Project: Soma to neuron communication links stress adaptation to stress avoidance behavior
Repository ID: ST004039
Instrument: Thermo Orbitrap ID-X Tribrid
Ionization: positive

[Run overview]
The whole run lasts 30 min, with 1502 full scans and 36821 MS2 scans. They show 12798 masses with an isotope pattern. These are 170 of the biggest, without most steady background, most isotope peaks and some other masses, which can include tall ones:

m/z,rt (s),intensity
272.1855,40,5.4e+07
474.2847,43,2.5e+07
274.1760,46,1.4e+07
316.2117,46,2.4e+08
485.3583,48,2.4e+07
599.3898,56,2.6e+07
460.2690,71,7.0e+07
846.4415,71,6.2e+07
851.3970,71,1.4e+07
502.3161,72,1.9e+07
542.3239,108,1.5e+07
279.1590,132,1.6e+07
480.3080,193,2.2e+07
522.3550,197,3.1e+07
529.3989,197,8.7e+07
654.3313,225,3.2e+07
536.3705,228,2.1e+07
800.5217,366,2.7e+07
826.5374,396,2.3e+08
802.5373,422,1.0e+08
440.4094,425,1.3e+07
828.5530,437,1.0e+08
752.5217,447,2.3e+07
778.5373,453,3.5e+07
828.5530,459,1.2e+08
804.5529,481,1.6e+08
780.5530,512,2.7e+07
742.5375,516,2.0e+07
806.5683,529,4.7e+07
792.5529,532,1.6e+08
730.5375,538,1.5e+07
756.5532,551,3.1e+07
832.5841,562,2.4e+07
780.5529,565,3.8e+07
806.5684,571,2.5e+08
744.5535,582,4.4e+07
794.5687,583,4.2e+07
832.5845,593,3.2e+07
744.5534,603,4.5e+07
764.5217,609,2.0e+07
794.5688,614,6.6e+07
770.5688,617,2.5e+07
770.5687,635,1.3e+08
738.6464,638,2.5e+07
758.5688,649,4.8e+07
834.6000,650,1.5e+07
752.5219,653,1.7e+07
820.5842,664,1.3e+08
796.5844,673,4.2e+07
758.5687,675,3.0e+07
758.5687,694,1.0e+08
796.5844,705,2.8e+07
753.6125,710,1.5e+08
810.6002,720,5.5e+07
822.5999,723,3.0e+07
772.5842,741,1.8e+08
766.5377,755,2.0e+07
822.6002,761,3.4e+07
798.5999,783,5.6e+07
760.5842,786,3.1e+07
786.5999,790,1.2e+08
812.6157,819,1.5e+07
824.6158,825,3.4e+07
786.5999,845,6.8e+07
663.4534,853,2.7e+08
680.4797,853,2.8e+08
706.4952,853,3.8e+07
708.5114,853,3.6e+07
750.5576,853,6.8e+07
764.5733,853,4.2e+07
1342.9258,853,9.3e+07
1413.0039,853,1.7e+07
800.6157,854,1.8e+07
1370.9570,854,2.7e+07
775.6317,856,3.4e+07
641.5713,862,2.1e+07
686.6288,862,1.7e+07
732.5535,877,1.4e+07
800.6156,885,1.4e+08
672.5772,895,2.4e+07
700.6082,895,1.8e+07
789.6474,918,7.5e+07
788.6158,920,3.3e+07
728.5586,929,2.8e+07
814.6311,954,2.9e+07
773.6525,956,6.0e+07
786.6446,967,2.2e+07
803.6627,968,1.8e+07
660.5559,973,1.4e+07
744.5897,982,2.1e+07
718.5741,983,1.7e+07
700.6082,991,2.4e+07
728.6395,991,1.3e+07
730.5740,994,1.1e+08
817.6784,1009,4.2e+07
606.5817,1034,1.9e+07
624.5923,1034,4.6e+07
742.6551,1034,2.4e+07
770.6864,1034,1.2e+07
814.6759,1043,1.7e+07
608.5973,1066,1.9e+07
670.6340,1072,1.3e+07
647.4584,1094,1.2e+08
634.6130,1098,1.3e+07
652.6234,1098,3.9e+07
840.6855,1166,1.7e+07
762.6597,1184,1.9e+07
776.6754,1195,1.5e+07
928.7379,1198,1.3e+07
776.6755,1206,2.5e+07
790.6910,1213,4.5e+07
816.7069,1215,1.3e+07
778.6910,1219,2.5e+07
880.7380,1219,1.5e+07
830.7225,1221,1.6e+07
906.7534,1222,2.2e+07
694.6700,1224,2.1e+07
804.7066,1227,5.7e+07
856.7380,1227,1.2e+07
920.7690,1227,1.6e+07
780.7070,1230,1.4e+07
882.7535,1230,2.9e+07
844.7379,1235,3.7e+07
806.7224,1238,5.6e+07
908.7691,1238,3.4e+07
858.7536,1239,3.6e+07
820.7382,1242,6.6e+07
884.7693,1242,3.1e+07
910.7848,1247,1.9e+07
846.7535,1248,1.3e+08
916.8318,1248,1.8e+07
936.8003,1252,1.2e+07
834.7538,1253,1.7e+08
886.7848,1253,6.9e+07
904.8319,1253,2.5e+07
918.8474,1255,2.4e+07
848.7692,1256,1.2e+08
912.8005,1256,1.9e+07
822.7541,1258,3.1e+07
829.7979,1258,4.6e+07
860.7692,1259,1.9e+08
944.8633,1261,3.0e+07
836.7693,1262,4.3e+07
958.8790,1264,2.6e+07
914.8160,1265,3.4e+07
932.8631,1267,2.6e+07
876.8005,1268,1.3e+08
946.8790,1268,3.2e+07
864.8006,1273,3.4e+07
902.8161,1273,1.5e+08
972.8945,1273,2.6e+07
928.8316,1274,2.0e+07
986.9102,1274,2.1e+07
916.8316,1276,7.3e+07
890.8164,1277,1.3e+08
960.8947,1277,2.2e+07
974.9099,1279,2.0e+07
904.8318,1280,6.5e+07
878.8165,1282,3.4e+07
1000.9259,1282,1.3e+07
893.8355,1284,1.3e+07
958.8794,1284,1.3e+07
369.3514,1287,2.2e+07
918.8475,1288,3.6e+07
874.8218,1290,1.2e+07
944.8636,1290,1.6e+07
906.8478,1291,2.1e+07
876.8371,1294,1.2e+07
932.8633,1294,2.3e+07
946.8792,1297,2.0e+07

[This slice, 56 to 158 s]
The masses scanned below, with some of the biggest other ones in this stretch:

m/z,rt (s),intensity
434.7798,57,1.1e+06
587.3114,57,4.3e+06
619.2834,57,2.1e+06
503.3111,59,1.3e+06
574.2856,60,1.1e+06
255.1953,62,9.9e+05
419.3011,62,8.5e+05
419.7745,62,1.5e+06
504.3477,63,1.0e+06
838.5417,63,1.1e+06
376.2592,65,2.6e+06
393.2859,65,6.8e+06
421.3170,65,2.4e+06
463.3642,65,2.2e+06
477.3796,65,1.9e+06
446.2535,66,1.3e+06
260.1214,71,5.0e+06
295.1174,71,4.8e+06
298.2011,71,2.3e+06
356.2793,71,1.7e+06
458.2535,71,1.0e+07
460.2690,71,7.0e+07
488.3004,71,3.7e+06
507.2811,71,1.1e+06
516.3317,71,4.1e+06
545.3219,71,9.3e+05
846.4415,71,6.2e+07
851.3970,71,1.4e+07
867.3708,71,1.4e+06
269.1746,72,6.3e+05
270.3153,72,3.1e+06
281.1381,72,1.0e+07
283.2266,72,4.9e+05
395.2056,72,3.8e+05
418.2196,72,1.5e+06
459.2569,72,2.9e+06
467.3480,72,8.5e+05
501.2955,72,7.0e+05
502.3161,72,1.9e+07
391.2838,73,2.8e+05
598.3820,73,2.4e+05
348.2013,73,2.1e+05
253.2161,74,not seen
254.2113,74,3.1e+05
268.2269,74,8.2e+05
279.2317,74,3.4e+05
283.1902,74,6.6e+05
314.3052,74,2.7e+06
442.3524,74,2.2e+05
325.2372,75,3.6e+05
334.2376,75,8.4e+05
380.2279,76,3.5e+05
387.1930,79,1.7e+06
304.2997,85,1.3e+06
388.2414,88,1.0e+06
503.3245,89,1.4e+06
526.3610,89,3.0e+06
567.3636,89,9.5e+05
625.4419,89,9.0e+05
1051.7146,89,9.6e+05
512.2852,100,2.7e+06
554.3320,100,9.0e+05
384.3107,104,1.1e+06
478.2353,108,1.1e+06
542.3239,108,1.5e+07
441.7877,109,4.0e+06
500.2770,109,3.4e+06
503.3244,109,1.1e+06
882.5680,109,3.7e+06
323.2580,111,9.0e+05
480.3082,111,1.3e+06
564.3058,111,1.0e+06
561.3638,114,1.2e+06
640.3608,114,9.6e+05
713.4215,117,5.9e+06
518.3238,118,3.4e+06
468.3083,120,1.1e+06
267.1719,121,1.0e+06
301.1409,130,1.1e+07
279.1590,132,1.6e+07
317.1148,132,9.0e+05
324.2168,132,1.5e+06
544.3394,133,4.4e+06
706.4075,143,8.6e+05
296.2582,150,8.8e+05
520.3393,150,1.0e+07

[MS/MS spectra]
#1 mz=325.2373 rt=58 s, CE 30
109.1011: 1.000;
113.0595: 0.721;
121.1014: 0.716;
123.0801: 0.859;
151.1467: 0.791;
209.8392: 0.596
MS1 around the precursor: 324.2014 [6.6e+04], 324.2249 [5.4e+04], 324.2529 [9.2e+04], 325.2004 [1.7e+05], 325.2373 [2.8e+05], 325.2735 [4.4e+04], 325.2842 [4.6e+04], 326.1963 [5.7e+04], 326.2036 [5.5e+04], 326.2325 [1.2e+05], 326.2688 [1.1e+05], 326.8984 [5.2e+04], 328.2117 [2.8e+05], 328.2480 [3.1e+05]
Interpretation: The ion is C19H33O4+. A better scan would help confirm this. (p = 0.96).
Peak formulas, by exact mass:
123.0801 C8H11O+
121.1014 C9H13+
113.0595 C6H9O2+
109.1011 C8H13+

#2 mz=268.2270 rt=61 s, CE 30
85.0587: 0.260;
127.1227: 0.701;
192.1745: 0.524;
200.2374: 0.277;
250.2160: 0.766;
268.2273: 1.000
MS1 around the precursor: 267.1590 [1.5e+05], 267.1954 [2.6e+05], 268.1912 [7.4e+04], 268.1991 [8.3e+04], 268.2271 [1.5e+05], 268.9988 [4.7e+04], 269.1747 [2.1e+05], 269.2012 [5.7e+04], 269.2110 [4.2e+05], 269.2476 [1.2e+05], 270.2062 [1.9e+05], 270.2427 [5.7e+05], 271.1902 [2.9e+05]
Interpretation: The ion is C16H30NO2+. (p = 1.00).
Peak formulas, by exact mass:
268.2273 precursor
250.2160 C16H28NO+ (loss of H2O)
192.1745 C13H22N+ (loss of C3H8O2)

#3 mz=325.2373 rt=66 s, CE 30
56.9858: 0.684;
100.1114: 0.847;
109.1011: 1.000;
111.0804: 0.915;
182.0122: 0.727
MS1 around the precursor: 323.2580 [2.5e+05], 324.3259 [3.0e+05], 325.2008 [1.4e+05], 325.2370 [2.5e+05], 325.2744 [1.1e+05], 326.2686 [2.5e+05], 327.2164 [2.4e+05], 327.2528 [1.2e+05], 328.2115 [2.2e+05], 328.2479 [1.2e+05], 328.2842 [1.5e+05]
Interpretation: The ion is C19H33O4+. A better scan would help confirm this. The spectrum may be mixed.

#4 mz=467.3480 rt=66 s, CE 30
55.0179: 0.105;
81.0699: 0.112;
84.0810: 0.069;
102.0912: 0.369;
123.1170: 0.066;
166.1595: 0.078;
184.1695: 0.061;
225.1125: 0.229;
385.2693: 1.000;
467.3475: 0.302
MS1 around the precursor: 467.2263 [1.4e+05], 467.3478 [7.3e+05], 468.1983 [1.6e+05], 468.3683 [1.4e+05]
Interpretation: Ion formula probably C26H47N2O5+. This ion alone may not settle the call. (p = 0.62).
Peak formulas, by exact mass:
467.3475 precursor
385.2693 C20H37N2O5+ (loss of C6H10)
225.1125 C12H17O4+
184.1695 C11H22NO+
166.1595 C11H20N+
123.1170 C9H15+
102.0912 C5H12NO+
84.0810 C5H10N+
81.0699 C6H9+
55.0179 C3H3O+

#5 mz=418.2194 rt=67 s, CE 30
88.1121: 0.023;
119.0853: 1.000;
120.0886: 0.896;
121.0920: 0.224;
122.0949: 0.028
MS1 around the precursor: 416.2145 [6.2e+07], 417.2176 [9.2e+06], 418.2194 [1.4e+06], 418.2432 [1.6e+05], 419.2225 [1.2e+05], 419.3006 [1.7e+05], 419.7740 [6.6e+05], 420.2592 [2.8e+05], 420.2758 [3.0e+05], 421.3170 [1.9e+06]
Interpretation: Small ions: 119.0853 C9H11+. Formula: undetermined. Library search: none.

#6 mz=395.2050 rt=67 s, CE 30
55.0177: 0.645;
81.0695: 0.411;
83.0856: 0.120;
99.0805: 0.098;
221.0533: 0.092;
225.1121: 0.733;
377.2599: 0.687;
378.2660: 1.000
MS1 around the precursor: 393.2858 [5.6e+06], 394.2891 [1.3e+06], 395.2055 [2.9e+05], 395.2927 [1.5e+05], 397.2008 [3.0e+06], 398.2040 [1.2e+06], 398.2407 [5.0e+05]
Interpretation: Small ions: 99.0805 C6H11O+, 83.0856 C6H11+, 81.0695 C6H9+, 55.0177 C3H3O+. Formula: undetermined. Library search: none.

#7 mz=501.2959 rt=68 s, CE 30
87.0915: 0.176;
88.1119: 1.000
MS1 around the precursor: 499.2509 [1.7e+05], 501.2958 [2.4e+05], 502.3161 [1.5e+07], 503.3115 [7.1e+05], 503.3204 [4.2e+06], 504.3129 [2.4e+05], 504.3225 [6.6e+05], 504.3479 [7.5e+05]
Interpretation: Small ions: 88.1119 C5H14N+, 87.0915 C4H11N2+. Ranked ion formulas (unconfirmed): C28H41N2O6+ 0.48. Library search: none.

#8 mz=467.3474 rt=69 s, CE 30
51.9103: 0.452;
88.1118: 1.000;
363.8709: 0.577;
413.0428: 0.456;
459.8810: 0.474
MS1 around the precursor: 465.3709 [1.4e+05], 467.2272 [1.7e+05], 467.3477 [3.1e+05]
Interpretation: Ion formula probably C26H47N2O5+. This ion alone may not settle the call. Some main peaks are unassigned, so the spectrum may be mixed.

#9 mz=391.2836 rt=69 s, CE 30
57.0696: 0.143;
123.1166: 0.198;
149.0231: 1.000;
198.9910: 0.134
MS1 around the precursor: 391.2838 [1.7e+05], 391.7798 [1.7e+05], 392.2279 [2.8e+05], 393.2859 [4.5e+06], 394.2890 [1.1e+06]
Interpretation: Ion formula probably C24H39O4+. (p = 0.64).
Peak formulas, by exact mass:
149.0231 C8H5O3+
123.1166 C9H15+
57.0696 C4H9+

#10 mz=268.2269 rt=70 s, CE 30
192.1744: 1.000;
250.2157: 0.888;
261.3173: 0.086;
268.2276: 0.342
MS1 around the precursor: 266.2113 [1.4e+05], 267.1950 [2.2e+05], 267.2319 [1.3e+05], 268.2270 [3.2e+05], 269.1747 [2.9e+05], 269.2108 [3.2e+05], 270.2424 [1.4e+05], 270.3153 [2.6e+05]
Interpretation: The ion is C16H30NO2+. (p = 0.99).
Peak formulas, by exact mass:
268.2276 precursor
250.2157 C16H28NO+ (loss of H2O)
192.1744 C13H22N+ (loss of C3H8O2)

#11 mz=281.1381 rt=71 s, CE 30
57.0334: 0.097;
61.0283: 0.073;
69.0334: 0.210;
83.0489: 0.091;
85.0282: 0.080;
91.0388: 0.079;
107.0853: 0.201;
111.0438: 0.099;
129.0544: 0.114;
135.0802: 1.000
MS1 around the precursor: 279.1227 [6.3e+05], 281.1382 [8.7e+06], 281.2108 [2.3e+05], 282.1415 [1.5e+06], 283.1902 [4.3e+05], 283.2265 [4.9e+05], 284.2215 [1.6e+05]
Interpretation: The ion is C15H21O5+. (p = 1.00).
Peak formulas, by exact mass:
135.0802 C9H11O+
129.0544 C6H9O3+
111.0438 C6H7O2+
107.0853 C8H11+
91.0388 C3H7O3+
85.0282 C4H5O2+
83.0489 C5H7O+
69.0334 C4H5O+
61.0283 C2H5O2+
57.0334 C3H5O+
Ranked candidates for C15H22O6 [M+H-H2O]+:
Cc1ccc(C2OC(CO)C(O)C(C(O)CO)O2)cc1C (27%)
Cc1ccc(C2OCC(O)C(C(O)C(O)CO)O2)cc1C (9%)
Cc1ccc(C2OCC(O)C(C(O)C(O)CO)O2)c(C)c1 (7%)
not listed (57%)

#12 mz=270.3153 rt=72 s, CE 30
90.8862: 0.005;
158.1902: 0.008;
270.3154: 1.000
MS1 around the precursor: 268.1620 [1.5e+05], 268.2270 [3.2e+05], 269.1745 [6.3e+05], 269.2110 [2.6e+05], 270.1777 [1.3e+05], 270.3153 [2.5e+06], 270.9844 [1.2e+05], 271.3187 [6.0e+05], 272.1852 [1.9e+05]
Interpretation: Ion formula probably C18H40N+. A better scan would help confirm this. (p = 0.82).
Peak formulas, by exact mass:
270.3154 precursor
158.1902 C10H24N+

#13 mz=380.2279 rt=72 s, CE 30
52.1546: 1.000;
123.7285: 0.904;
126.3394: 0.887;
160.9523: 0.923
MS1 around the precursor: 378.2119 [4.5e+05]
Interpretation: Ion formula probably C17H34NO8+. This ion alone may not settle the call. Some main peaks are unassigned, so the spectrum may be mixed.

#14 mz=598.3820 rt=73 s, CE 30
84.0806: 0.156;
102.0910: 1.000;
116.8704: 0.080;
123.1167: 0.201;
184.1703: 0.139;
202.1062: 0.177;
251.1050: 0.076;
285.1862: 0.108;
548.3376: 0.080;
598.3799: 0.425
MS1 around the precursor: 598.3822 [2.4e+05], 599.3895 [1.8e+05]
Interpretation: Small ions: 123.1167 C9H15+, 102.0910 C5H12NO+, 84.0806 C5H10N+. Formula: undetermined. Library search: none.

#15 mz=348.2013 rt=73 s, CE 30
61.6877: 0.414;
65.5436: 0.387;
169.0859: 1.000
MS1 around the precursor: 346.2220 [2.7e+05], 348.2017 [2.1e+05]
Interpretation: Ion formula probably C16H30NO7+. A better scan would help confirm this. (p = 0.71).
Peak formulas, by exact mass:
169.0859 C9H13O3+

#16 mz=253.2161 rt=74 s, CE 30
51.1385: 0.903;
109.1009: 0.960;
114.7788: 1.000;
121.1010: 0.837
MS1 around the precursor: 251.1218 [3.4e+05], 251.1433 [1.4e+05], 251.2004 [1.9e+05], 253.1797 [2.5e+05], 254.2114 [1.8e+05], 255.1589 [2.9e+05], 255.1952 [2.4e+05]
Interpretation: The ion is C16H29O2+. A better scan would help confirm this.

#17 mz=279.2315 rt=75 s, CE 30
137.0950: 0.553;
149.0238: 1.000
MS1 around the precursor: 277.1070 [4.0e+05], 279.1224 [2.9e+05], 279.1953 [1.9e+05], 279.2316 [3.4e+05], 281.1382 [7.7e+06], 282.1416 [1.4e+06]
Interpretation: Ion formula probably C18H31O2+. This ion alone may not settle the call. The spectrum may be mixed.

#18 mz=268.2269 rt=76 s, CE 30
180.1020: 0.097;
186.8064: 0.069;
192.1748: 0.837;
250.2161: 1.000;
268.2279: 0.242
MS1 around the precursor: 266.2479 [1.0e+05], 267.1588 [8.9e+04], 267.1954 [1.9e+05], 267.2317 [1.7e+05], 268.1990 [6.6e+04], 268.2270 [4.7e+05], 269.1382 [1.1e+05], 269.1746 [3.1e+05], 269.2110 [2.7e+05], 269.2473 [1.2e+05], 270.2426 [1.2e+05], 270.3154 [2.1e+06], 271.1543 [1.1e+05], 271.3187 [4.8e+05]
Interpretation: The ion is C16H30NO2+. (p = 0.99).
Peak formulas, by exact mass:
268.2279 precursor
250.2161 C16H28NO+ (loss of H2O)
192.1748 C13H22N+ (loss of C3H8O2)

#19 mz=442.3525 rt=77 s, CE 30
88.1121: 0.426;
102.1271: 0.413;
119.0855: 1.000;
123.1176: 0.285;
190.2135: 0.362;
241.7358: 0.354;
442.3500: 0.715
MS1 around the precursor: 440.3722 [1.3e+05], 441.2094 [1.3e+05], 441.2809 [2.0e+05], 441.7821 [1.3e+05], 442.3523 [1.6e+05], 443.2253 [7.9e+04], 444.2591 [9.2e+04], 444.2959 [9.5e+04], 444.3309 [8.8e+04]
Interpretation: Ion formula probably C25H48NO5+. A better scan would help confirm this. (p = 0.71).
Peak formulas, by exact mass:
442.3500 precursor
119.0855 C9H11+
102.1271 C6H16N+
88.1121 C5H14N+

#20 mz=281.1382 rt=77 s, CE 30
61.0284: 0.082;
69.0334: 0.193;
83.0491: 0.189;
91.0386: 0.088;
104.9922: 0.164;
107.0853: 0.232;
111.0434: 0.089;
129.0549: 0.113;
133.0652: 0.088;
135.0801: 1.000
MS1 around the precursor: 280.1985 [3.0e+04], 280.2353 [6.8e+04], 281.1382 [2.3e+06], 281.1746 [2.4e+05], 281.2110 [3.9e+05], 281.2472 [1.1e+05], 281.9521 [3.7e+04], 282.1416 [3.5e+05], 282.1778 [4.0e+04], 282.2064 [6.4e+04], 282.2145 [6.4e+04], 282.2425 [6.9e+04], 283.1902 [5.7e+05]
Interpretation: The ion is C15H21O5+. (p = 1.00).
Peak formulas, by exact mass:
135.0801 C9H11O+
133.0652 C9H9O+
129.0549 C6H9O3+
111.0434 C6H7O2+
107.0853 C8H11+
91.0386 C3H7O3+
83.0491 C5H7O+
69.0334 C4H5O+
61.0284 C2H5O2+
Ranked candidates for C15H22O6 [M+H-H2O]+:
Cc1ccc(C2OC(CO)C(O)C(C(O)CO)O2)cc1C (27%)
Cc1ccc(C2OCC(O)C(C(O)C(O)CO)O2)cc1C (9%)
Cc1ccc(C2OCC(O)C(C(O)C(O)CO)O2)c(C)c1 (7%)
not listed (57%)

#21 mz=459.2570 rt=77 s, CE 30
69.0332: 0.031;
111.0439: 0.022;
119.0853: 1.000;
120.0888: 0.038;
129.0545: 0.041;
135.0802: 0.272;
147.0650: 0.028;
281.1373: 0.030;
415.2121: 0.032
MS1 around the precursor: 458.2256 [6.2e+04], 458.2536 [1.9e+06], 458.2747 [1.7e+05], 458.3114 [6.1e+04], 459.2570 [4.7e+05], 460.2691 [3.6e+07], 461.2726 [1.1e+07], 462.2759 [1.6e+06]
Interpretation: Small ions: 135.0802 C9H11O+, 119.0853 C9H11+. Formula: undetermined. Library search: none.

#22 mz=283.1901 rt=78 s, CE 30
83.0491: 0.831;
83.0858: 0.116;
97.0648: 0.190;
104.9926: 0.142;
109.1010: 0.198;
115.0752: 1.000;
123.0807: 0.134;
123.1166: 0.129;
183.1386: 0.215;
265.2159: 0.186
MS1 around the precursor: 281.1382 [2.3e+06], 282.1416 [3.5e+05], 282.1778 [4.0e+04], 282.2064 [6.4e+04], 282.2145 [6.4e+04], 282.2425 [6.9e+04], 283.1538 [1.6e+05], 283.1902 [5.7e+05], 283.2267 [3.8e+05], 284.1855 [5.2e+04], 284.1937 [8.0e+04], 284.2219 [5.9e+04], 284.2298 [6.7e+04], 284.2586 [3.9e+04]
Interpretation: Likely formula C16H26O4 ([M+H]+, ion C16H27O4+). (p = 0.71).
Peak formulas, by exact mass:
183.1386 C11H19O2+
123.1166 C9H15+
123.0807 C8H11O+
115.0752 C6H11O2+
109.1010 C8H13+
97.0648 C6H9O+
83.0858 C6H11+
83.0491 C5H7O+

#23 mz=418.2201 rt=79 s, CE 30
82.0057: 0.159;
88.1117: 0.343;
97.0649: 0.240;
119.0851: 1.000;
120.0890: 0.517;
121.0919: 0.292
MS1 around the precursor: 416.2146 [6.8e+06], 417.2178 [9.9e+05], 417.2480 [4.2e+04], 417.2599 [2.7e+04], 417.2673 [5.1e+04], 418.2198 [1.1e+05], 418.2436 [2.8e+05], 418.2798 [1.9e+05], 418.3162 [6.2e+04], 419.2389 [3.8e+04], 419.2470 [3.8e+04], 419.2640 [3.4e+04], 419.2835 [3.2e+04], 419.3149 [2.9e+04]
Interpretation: Small ions: 119.0851 C9H11+, 97.0649 C6H9O+, 88.1117 C5H14N+. Formula: undetermined. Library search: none. The spectrum may be mixed.

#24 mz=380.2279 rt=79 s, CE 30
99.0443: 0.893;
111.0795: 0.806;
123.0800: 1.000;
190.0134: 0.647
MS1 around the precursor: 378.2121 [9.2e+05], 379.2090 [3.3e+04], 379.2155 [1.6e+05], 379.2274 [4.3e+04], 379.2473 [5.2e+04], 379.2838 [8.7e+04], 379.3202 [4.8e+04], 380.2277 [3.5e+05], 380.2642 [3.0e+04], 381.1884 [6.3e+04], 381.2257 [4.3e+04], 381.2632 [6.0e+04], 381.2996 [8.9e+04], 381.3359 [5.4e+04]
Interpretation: Ion formula probably C17H34NO8+. This ion alone may not settle the call. (p = 0.86).
Peak formulas, by exact mass:
123.0800 C8H11O+
111.0795 C7H11O+
99.0443 C5H7O2+

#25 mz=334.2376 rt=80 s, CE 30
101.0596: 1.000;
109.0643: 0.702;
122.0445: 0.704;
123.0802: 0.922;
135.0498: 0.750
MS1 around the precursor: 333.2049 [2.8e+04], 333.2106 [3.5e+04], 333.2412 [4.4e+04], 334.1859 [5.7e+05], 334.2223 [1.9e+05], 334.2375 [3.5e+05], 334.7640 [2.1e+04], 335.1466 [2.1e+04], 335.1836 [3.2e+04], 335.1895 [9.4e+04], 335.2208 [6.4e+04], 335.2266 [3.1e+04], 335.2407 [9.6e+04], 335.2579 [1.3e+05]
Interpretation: The ion is C20H32NO3+. (p = 0.91).
Peak formulas, by exact mass:
123.0802 C8H11O+
109.0643 C7H9O+
101.0596 C5H9O2+

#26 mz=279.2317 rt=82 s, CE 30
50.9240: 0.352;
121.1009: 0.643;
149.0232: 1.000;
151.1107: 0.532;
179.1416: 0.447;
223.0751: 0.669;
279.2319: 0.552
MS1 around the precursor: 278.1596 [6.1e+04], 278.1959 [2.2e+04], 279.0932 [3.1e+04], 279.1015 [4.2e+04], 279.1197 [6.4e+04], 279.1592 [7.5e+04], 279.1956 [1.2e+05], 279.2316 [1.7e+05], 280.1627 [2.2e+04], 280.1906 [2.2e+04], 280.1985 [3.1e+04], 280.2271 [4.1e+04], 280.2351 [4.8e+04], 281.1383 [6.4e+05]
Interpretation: The ion is C18H31O2+. This ion alone may not settle the call. The spectrum may be mixed.

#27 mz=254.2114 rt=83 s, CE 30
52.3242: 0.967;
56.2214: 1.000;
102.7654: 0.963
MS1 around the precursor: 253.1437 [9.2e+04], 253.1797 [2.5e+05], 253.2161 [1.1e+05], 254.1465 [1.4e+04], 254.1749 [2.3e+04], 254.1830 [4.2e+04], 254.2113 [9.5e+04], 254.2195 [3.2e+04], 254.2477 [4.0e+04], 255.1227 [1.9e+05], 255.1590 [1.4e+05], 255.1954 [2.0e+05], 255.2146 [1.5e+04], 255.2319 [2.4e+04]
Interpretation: The ion is C15H28NO2+. A better scan would help confirm this. Some main peaks are unassigned, so the spectrum may be mixed. The spectrum may be mixed.

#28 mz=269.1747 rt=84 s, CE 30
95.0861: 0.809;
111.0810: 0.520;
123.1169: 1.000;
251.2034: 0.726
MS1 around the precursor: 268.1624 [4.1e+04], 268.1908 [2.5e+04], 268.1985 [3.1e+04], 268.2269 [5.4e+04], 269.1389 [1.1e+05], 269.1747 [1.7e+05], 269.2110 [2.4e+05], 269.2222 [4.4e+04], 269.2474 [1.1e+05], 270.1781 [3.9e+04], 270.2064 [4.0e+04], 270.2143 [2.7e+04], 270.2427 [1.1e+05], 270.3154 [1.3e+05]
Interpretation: The ion is C15H25O4+. (p = 0.95).
Peak formulas, by exact mass:
123.1169 C9H15+
111.0810 C7H11O+
95.0861 C7H11+
Ranked candidates for C15H24O4 [M+H]+:
aignopsanoic acid B, CC1CCCC2(C)C(=O)C(C(O)C(=O)O)CCC12C (5%)
C=C(C)C(=O)OCC1CC(C)C(OC(C)=O)C(C)C1 (4%)
C=C(C)C(=O)OC(C)C1CCC(COC(C)=O)CC1 (4%)
not listed (87%)

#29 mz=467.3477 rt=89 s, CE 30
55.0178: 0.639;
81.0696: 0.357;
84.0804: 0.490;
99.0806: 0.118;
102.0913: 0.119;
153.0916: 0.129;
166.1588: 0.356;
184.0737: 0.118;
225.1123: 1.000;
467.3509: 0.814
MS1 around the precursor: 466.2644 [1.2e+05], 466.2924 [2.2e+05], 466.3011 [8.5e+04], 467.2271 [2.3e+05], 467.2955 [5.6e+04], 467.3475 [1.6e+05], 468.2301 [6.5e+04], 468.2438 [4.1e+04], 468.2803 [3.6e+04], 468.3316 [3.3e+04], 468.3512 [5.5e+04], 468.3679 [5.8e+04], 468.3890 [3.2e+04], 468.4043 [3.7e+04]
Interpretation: Ranked ion formulas (unconfirmed): C26H47N2O5+ 0.94. Under C26H47N2O5+: fragment formulas: 225.1123 C12H17O4+, 166.1588 C11H20N+, 153.0916 C9H13O2+, 102.0913 C5H12NO+, 99.0806 C6H11O+, 84.0804 C5H10N+, 81.0696 C6H9+, 55.0178 C3H3O+. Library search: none. The spectrum may be mixed.

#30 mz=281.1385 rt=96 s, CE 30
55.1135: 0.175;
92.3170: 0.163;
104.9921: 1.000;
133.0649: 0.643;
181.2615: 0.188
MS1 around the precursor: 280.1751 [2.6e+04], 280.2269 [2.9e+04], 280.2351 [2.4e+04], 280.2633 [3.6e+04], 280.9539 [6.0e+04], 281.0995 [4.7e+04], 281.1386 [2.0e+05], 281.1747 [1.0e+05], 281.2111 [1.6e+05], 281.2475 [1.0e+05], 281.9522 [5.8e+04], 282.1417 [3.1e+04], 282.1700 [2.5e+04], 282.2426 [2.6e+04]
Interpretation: Ion formula probably C15H21O5+. A better scan would help confirm this. Some main peaks are unassigned, so the spectrum may be mixed. The spectrum may be mixed.

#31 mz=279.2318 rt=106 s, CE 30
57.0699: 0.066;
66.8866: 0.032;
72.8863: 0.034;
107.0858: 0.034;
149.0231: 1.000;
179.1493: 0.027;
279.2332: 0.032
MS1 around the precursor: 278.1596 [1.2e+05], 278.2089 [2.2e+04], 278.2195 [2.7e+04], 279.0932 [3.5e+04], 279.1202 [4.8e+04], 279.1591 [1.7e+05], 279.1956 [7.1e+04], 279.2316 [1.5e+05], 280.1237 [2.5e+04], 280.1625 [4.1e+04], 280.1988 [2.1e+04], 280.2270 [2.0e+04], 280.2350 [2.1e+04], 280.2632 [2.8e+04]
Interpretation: Ion formula probably C18H31O2+. A better scan would help confirm this. Some main peaks are unassigned, so the spectrum may be mixed. The spectrum may be mixed.

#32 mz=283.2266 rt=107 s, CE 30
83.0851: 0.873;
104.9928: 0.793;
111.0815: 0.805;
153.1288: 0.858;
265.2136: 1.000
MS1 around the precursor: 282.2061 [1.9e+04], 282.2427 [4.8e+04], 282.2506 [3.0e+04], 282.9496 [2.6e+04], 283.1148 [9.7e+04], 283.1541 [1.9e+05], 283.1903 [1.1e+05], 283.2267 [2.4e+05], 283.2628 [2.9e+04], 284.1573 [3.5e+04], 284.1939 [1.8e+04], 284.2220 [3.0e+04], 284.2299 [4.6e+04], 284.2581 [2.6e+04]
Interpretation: Ion formula probably C17H31O3+. A better scan would help confirm this. The spectrum may be mixed.

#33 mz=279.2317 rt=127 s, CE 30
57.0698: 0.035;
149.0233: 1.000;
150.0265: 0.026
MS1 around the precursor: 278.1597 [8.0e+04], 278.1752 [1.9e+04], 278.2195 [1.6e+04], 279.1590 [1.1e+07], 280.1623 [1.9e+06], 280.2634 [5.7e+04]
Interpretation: The ion is C18H31O2+. This ion alone may not settle the call. Some main peaks are unassigned, so the spectrum may be mixed. The spectrum may be mixed.

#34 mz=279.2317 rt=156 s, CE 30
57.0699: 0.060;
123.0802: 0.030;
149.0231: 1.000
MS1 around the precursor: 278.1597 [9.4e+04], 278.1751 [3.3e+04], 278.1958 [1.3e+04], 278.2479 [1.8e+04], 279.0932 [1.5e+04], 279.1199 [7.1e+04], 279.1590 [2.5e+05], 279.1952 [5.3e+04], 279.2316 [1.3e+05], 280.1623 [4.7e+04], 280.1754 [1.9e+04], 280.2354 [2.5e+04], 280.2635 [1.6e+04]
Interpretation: The ion is C18H31O2+. A better scan would help confirm this. Some main peaks are unassigned, so the spectrum may be mixed. The spectrum may be mixed.

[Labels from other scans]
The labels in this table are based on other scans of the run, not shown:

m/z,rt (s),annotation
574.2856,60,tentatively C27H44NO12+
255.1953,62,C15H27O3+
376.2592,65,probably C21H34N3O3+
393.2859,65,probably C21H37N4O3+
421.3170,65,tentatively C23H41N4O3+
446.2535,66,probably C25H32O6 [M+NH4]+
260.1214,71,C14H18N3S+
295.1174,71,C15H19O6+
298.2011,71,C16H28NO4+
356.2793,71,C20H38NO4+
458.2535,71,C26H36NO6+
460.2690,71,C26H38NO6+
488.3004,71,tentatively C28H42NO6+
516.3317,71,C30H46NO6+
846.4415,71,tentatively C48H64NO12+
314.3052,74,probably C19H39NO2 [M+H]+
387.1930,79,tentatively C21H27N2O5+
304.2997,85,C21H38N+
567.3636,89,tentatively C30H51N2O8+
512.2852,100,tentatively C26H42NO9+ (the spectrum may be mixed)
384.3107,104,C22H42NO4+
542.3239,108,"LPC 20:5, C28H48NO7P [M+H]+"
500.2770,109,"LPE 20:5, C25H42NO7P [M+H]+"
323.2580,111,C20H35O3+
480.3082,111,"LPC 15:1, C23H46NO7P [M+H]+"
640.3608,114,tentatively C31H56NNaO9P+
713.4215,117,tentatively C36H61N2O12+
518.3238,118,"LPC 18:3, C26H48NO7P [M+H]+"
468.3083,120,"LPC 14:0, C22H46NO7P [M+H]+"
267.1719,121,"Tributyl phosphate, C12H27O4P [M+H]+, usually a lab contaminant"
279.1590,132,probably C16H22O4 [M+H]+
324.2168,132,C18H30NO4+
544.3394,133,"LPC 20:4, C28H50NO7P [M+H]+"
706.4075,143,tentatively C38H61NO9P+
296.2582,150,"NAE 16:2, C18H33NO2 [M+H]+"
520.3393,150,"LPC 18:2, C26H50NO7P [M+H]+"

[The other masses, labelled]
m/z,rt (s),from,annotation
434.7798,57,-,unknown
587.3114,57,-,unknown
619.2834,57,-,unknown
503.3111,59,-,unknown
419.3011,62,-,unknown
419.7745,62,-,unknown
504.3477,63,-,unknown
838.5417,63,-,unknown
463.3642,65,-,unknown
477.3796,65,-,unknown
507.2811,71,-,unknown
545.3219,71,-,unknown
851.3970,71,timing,probably [M+Na]+ of the molecule that gives 846.4415 (tentatively C48H60O12)
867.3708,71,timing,probably [M+K]+ of the molecule that gives 846.4415 (tentatively C48H60O12)
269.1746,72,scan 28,C15H25O4+
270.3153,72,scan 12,tentatively C18H40N+
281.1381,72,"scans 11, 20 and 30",C15H21O5+
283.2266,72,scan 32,tentatively C17H31O3+ (the spectrum may be mixed)
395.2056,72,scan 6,unknown
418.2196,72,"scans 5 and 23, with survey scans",probably an isotope peak of 415.2113
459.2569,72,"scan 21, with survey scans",probably an isotope peak of 458.2535
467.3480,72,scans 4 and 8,tentatively C26H47N2O5+
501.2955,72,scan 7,unknown
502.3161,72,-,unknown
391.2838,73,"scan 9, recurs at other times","tentatively C24H39O4+ (perhaps background, or a peak's tail)"
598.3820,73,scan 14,unknown
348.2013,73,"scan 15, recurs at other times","tentatively C16H30NO7+ (perhaps background, or a peak's tail)"
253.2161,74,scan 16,"probably C16H29O2+ (not in the survey scan, so doubtful)"
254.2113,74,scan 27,probably C15H28NO2+ (the spectrum may be mixed)
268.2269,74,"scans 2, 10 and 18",C16H30NO2+
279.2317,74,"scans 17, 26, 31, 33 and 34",tentatively C18H31O2+ (the spectrum may be mixed)
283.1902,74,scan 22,probably C16H26O4 [M+H]+
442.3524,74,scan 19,tentatively C25H48NO5+
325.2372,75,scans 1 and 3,probably C19H33O4+
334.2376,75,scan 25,C20H32NO3+
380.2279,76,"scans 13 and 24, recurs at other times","tentatively C17H34NO8+ (the spectrum may be mixed) (perhaps background, or a peak's tail)"
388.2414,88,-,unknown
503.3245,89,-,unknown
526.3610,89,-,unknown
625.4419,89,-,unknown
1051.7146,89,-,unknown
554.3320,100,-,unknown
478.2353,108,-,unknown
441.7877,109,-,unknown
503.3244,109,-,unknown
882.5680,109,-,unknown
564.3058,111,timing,probably [M+Na]+ of the molecule that gives 542.3239 (LPC 20:5)
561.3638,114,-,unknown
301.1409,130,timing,probably [M+Na]+ of the molecule that gives 279.1590 (C16H22O4)
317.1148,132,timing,probably [M+K]+ of the molecule that gives 279.1590 (C16H22O4)

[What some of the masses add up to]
- At 71 s, 3 masses probably come from one molecule, C48H60O12: 846.4415 [M+NH4]+, 851.3970 [M+Na]+ and 867.3708 [M+K]+.
- At 108 s, 2 masses probably come from one molecule, LPC 20:5 (C28H48NO7P): 542.3239 [M+H]+ and 564.3058 [M+Na]+.
- At 132 s, 3 masses probably come from one molecule, C16H22O4: 279.1590 [M+H]+, 301.1409 [M+Na]+ and 317.1148 [M+K]+.